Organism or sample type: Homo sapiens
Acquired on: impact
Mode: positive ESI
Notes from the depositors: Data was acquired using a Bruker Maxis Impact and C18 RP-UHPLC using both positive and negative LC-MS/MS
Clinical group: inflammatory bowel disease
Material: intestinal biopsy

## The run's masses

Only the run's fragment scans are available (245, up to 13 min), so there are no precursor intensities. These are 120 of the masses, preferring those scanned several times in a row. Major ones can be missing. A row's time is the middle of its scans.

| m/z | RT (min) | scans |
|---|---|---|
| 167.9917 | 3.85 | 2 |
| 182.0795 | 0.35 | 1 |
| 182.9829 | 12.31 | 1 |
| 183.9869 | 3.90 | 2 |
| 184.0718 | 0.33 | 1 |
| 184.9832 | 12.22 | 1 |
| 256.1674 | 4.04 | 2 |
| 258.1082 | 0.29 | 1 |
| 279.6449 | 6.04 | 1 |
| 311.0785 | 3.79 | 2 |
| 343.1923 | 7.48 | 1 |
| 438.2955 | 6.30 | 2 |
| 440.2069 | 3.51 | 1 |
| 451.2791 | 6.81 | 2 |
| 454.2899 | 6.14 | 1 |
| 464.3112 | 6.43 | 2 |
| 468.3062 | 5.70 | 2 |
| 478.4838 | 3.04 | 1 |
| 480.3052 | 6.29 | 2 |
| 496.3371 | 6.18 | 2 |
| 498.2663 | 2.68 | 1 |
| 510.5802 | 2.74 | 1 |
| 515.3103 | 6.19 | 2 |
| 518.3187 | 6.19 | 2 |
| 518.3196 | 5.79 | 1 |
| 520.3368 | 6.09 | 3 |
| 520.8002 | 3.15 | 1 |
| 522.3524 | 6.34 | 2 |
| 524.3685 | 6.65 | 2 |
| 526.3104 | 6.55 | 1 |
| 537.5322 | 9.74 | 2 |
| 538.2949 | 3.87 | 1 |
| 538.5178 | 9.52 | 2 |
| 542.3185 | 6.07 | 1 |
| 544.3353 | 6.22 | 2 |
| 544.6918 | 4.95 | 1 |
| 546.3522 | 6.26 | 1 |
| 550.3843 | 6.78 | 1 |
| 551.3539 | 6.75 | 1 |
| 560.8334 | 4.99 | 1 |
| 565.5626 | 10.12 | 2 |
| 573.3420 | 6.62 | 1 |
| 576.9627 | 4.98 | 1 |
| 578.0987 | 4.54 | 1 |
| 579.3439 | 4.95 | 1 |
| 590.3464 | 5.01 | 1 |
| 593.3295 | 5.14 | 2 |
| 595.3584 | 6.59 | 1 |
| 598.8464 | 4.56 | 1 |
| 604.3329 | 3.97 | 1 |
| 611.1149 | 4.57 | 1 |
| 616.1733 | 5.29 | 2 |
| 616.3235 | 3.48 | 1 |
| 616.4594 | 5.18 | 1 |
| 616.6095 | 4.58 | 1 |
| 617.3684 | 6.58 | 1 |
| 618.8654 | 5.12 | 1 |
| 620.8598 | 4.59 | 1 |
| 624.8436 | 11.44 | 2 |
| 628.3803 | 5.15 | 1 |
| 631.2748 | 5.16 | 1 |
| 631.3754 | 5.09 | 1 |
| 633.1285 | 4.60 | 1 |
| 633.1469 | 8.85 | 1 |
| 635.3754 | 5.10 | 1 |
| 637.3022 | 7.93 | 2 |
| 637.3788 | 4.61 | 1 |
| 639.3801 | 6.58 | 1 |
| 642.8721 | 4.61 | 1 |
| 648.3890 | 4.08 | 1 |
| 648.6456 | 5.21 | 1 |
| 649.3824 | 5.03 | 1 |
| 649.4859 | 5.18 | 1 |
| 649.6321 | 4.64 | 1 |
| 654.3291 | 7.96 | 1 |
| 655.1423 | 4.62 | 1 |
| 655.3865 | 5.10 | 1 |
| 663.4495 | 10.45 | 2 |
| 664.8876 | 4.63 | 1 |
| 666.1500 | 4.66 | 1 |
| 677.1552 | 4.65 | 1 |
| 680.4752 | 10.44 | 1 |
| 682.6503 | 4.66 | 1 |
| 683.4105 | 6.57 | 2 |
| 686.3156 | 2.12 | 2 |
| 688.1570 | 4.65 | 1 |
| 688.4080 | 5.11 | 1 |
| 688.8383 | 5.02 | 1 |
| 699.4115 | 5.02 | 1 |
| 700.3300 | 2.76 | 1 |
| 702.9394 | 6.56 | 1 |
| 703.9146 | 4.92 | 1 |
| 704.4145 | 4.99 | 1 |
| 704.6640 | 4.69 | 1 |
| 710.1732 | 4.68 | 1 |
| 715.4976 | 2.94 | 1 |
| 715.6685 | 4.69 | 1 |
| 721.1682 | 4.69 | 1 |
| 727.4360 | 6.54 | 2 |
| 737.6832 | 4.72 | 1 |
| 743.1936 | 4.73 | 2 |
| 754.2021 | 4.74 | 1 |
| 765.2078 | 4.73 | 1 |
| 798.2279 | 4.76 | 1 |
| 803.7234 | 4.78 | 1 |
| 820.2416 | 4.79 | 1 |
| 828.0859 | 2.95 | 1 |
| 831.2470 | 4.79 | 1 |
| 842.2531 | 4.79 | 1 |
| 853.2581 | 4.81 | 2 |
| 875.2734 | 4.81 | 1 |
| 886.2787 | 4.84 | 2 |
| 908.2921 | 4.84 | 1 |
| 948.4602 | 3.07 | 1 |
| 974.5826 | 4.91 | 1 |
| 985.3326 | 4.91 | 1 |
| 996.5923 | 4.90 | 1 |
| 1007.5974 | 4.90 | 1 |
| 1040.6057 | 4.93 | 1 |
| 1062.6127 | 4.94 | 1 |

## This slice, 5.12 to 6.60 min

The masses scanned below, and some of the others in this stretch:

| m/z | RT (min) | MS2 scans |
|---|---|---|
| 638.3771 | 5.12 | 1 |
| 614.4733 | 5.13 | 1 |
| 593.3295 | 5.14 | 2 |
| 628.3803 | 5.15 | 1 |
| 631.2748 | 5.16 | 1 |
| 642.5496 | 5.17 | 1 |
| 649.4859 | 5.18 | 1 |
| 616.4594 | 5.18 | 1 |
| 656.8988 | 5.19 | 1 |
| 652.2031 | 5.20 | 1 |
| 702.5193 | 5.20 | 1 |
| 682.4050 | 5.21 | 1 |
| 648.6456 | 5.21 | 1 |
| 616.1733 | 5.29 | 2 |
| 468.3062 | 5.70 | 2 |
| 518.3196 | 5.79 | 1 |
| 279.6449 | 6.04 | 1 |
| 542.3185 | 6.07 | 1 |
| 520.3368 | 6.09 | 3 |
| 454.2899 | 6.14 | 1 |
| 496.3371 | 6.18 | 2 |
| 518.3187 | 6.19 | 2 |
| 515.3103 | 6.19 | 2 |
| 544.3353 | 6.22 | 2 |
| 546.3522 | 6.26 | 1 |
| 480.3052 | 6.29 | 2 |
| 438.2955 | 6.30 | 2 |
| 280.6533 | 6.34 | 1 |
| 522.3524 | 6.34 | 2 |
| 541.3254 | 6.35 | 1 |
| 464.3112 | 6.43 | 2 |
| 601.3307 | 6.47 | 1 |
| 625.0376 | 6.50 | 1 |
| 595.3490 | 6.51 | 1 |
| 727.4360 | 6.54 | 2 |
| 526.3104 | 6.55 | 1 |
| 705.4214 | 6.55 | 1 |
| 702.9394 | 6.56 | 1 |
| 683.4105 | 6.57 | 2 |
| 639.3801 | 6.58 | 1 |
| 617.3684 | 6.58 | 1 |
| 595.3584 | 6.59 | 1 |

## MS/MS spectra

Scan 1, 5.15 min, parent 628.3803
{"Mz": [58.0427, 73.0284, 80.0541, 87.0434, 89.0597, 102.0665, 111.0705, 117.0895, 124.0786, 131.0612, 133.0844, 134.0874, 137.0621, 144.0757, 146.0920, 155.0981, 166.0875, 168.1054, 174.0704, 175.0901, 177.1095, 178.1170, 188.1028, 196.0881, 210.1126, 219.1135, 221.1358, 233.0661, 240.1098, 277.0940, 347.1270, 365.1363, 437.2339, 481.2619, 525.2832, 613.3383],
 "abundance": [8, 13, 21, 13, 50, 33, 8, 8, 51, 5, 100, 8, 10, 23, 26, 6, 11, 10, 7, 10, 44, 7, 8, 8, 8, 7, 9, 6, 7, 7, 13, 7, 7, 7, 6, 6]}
By mass alone: 87.0434 C4H7O2+, 73.0284 C3H5O2+.

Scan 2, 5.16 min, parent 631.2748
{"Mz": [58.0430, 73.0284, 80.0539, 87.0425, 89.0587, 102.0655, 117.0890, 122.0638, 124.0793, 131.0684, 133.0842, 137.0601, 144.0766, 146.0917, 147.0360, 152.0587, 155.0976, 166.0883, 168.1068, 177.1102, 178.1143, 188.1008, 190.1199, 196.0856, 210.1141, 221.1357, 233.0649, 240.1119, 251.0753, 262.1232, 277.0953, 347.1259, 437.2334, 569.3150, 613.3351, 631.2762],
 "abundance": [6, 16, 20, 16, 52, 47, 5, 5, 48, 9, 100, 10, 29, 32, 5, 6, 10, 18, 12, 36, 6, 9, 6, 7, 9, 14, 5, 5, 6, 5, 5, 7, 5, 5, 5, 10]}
By mass alone: 102.0655 C3H8N3O+, 89.0587 C4H9O2+, 73.0284 C3H5O2+.

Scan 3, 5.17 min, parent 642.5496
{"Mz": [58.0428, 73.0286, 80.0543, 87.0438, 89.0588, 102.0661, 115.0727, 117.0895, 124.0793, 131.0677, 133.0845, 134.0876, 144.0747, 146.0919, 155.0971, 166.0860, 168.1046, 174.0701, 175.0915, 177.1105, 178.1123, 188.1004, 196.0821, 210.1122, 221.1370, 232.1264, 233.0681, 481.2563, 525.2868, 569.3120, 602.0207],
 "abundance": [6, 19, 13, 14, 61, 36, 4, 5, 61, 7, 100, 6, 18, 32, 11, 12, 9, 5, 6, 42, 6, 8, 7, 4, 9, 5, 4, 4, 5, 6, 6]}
By mass alone: 89.0588 C4H9O2+, 87.0438 C4H7O2+.

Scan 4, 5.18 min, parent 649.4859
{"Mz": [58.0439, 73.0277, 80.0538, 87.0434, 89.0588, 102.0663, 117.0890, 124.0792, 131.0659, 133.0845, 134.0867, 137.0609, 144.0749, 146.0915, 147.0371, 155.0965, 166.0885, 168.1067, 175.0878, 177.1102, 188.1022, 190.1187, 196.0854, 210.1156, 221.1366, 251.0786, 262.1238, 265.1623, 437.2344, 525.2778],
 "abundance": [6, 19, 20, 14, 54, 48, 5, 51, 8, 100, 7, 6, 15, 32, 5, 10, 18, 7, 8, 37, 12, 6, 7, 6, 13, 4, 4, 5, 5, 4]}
By mass alone: 144.0749 C5H10N3O2+, 89.0588 C4H9O2+, 87.0434 C4H7O2+, 73.0277 C3H5O2+.

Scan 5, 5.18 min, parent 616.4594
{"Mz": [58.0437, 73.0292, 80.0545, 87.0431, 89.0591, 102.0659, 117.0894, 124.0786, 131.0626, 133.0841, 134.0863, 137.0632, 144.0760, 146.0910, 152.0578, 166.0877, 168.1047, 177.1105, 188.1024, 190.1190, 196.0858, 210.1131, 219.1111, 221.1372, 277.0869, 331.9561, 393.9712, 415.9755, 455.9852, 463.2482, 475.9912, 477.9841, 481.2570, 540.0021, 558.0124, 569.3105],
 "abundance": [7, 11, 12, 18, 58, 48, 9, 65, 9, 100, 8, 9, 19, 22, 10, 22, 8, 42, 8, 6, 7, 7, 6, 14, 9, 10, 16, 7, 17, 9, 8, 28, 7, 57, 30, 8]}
Tentatively CCCCCCCCCCOCCOCCOCCOCCOCCOCCOCCOCCOCCOCCO or a related isomer (C30H62O11, [M+NH4]+). Some main peaks are unassigned, so the spectrum may be mixed.

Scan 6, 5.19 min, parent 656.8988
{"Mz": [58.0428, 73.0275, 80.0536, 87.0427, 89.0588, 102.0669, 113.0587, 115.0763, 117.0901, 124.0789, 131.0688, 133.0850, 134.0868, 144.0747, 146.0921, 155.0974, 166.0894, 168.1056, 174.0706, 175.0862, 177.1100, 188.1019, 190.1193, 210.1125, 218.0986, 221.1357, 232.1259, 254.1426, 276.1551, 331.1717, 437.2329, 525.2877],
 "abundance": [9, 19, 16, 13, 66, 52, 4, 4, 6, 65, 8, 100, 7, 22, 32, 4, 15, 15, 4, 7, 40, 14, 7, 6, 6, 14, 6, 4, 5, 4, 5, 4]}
By mass alone: 144.0747 C5H10N3O2+, 117.0901 C6H13O2+, 89.0588 C4H9O2+, 87.0427 C4H7O2+, 73.0275 C3H5O2+.

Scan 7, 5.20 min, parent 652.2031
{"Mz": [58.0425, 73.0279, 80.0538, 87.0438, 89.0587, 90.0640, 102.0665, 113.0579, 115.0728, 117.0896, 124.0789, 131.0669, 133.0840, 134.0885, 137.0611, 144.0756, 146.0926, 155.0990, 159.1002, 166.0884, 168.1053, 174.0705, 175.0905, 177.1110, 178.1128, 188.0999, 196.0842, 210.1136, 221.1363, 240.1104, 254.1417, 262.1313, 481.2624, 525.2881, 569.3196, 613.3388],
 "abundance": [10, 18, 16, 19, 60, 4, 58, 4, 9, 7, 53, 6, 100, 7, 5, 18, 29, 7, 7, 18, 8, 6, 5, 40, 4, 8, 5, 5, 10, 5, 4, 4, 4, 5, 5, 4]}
By mass alone: 159.1002 C8H15O3+, 144.0756 C5H10N3O2+, 89.0587 C4H9O2+, 87.0438 C4H7O2+, 73.0279 C3H5O2+.

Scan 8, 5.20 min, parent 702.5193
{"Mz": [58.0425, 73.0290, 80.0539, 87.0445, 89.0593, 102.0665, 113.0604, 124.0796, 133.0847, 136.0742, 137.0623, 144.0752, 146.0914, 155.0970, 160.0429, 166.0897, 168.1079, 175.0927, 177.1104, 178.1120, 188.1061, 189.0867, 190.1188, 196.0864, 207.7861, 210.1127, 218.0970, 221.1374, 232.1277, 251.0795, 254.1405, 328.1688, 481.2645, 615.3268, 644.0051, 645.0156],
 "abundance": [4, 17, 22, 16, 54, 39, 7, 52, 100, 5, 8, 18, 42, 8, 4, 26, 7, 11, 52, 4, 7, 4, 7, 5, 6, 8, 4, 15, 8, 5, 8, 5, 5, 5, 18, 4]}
By mass alone: 144.0752 C5H10N3O2+, 136.0742 C8H10NO+, 89.0593 C4H9O2+.

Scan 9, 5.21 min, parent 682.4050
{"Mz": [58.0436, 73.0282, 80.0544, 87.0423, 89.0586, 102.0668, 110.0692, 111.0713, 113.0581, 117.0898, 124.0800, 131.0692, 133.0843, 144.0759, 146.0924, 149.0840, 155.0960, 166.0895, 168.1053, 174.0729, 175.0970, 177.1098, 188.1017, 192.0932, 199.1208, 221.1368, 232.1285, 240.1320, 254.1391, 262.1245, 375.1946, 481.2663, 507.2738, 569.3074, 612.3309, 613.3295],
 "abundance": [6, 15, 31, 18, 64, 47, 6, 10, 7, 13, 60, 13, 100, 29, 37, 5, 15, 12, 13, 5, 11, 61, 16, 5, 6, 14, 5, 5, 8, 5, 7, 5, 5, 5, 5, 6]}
By mass alone: 131.0692 C6H11O3+, 117.0898 C6H13O2+, 89.0586 C4H9O2+, 73.0282 C3H5O2+.

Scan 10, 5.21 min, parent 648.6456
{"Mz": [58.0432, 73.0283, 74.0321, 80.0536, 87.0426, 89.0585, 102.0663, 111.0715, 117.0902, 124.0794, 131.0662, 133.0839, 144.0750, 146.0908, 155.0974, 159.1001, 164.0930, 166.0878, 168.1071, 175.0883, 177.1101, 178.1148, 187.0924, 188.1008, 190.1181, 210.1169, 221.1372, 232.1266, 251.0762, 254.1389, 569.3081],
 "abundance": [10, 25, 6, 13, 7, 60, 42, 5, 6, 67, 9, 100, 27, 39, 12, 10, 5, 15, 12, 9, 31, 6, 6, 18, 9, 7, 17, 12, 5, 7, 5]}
By mass alone: 159.1001 C8H15O3+, 144.0750 C5H10N3O2+, 117.0902 C6H13O2+, 89.0585 C4H9O2+, 87.0426 C4H7O2+, 73.0283 C3H5O2+.

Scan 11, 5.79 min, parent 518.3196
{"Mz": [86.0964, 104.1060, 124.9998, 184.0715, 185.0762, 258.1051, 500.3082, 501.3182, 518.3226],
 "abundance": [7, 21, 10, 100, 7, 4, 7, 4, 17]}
C26H49NO7P+; most likely C26H48NO7P as [M+H]+. No structure assigned. Class: Glycerophospholipids.
Fragment ions:
  m/z 86.0964 C5H12N+
  m/z 104.1060 C5H14NO+
  m/z 184.0715 C5H15NO4P+
  m/z 500.3082 C26H47NO6P+ (H2O lost)
  m/z 518.3226 C26H49NO7P+ precursor

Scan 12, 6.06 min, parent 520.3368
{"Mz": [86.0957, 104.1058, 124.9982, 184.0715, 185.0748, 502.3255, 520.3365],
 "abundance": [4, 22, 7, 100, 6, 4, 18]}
Level 3: LPC 18:2 | C26H50NO7P | [M+H]+.
Fragment ions:
  m/z 86.0957 C5H12N+
  m/z 104.1058 C5H14NO+
  m/z 124.9982 C2H6O4P+
  m/z 184.0715 C5H15NO4P+
  m/z 502.3255 C26H49NO6P+ (H2O lost)
  m/z 520.3365 C26H51NO7P+ precursor

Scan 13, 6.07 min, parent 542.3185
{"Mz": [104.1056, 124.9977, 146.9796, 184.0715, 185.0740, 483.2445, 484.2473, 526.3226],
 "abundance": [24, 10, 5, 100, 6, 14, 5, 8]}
Elutes with scan 12, and the two masses fit one molecule, C26H50NO7P, as [M+H]+ there and [M+Na]+ here. The ion is then C26H50NNaO7P+.
Fragment ions:
  m/z 104.1056 C5H14NO+
  m/z 146.9796 C2H5NaO4P+
  m/z 483.2445 C23H41NaO7P+ (C3H9N lost)

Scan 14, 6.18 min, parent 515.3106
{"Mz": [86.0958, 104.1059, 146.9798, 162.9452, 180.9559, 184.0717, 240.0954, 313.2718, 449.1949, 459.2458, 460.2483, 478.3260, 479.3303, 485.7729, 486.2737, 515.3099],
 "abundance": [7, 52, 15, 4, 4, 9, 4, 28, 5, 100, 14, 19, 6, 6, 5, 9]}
Losses from the precursor: C4H8 to 459.2458. By mass alone: 104.1059 C5H14NO+, 86.0958 C5H12N+.

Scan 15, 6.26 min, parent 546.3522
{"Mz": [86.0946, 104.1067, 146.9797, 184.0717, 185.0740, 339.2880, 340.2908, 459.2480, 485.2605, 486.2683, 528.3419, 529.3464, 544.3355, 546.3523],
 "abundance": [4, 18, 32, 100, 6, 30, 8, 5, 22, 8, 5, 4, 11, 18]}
C28H53NO7P+; most likely C28H52NO7P as [M+H]+. No structure assigned. Class: Glycerophospholipids.
Fragment ions:
  m/z 104.1067 C5H14NO+
  m/z 184.0717 C5H15NO4P+
  m/z 459.2480 C23H40O7P+ (C5H13N lost)
  m/z 528.3419 C28H51NO6P+ (H2O lost)
  m/z 546.3523 C28H53NO7P+ precursor

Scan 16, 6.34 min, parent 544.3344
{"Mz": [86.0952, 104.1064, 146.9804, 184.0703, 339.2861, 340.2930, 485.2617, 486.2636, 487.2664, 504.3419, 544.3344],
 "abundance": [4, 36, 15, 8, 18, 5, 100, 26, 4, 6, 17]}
The ion is C26H52NNaO7P+.

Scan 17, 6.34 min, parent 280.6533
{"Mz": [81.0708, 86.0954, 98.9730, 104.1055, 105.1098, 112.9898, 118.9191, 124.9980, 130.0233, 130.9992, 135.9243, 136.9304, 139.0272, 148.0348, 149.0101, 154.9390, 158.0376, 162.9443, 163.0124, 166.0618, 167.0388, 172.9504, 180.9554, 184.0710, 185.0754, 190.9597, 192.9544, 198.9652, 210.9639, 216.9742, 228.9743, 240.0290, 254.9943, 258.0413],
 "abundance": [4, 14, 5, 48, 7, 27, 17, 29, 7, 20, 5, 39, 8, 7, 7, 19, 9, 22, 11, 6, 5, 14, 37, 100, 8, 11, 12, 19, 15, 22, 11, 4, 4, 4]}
Reads as inorganic or metal-containing ion. A better scan would help confirm this.

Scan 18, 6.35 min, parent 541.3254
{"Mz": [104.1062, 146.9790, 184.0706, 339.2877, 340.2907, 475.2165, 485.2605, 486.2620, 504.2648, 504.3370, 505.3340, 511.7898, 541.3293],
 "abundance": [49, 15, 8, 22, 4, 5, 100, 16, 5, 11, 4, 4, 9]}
Losses from the precursor: C4H8 to 485.2605. By mass alone: 104.1062 C5H14NO+.

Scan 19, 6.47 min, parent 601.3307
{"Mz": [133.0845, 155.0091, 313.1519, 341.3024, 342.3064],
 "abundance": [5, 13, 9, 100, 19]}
Likely the lipid LPI 18:0 (C27H53O12P, [M+H]+).
Fragment ions:
  m/z 155.0091 C3H8O5P+
  m/z 341.3024 C21H41O3+

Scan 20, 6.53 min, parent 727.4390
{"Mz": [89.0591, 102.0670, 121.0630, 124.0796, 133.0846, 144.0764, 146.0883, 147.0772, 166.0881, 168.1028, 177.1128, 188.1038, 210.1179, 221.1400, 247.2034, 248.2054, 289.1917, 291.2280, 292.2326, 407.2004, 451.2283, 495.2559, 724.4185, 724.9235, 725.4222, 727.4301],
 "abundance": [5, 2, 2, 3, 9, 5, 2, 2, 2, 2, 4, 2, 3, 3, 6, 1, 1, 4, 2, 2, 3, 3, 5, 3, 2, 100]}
By mass alone: 89.0591 C4H9O2+.

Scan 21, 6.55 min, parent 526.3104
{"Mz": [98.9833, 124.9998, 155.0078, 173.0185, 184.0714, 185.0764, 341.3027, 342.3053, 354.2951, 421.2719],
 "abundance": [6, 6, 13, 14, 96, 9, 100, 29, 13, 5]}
A weak lead: LPS 18:0, C24H48NO9P, [M+H]+. A better scan would help confirm this.
Fragment ions:
  m/z 98.9833 H4O4P+
  m/z 173.0185 C3H10O6P+
  m/z 184.0714 C5H15NO4P+
  m/z 341.3027 C21H41O3+

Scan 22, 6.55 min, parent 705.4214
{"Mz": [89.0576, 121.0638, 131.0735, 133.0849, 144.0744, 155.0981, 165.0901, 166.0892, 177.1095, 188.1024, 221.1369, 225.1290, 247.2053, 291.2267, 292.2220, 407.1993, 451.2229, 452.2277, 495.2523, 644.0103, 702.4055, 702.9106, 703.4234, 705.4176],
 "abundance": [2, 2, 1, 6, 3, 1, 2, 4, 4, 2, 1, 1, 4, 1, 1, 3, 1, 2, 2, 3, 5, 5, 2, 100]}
By mass alone: 165.0901 C10H13O2+, 121.0638 C8H9O+.

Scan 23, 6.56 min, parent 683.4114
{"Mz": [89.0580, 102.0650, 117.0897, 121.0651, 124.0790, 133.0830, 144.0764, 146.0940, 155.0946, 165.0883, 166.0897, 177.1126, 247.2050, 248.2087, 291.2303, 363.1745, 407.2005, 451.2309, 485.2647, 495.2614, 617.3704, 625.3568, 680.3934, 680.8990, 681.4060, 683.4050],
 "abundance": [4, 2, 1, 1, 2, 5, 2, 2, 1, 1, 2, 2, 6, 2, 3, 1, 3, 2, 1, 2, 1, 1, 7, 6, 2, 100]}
By mass alone: 117.0897 C6H13O2+, 102.0650 C3H8N3O+.

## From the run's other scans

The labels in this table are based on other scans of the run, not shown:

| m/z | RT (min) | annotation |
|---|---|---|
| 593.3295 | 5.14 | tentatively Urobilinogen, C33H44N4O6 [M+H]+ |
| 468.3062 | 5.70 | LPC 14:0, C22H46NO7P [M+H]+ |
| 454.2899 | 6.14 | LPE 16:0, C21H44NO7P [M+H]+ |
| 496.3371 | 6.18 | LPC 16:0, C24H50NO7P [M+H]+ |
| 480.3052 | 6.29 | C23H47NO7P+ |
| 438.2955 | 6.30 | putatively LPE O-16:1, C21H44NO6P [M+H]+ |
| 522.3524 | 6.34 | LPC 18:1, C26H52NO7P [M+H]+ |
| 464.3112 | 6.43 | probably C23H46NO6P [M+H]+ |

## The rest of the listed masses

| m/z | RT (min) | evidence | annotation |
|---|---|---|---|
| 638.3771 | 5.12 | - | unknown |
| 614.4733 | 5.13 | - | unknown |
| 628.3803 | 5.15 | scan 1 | unknown |
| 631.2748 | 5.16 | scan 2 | unknown |
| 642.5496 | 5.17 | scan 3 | unknown |
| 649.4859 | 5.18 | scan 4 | unknown |
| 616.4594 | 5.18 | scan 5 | tentatively CCCCCCCCCCOCCOCCOCCOCCOCCOCCOCCOCCOCCOCCO or an isomer, C30H62O11 [M+NH4]+ (the spectrum may be mixed), usually a lab contaminant |
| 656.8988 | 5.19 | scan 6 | unknown |
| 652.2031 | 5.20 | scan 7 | unknown |
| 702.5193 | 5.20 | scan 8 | unknown |
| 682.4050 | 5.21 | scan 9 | unknown |
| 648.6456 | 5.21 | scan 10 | unknown |
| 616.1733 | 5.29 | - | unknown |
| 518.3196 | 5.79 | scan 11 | probably C26H48NO7P [M+H]+ |
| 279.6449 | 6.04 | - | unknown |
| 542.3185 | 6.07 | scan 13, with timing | probably [M+Na]+ of the molecule that gives 520.3368 (LPC 18:2) |
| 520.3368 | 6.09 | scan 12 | LPC 18:2, C26H50NO7P [M+H]+ |
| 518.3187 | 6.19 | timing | probably [M+Na]+ of the molecule that gives 496.3371 (LPC 16:0) |
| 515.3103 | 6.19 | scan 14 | unknown |
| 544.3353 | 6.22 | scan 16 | probably C26H52NNaO7P+ |
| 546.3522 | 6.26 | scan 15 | probably C28H52NO7P [M+H]+ |
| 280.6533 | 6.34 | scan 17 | probably an inorganic or metal-containing ion |
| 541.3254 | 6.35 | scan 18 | unknown |
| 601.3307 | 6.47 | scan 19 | likely LPI 18:0, C27H53O12P [M+H]+ |
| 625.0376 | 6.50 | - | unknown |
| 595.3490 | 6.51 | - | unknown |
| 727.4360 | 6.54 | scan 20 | unknown |
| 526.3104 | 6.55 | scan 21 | tentatively LPS 18:0, C24H48NO9P [M+H]+ |
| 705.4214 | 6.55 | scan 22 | unknown |
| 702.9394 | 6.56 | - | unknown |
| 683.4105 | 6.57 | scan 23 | unknown |
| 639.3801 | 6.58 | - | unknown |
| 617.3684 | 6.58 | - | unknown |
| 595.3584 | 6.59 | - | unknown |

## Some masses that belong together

- At 6.09 min, 2 masses probably come from one molecule, LPC 18:2 (C26H50NO7P): 520.3368 [M+H]+ and 542.3185 [M+Na]+.
- At 6.18 min, 2 masses probably come from one molecule, LPC 16:0 (C24H50NO7P): 496.3371 [M+H]+ and 518.3187 [M+Na]+.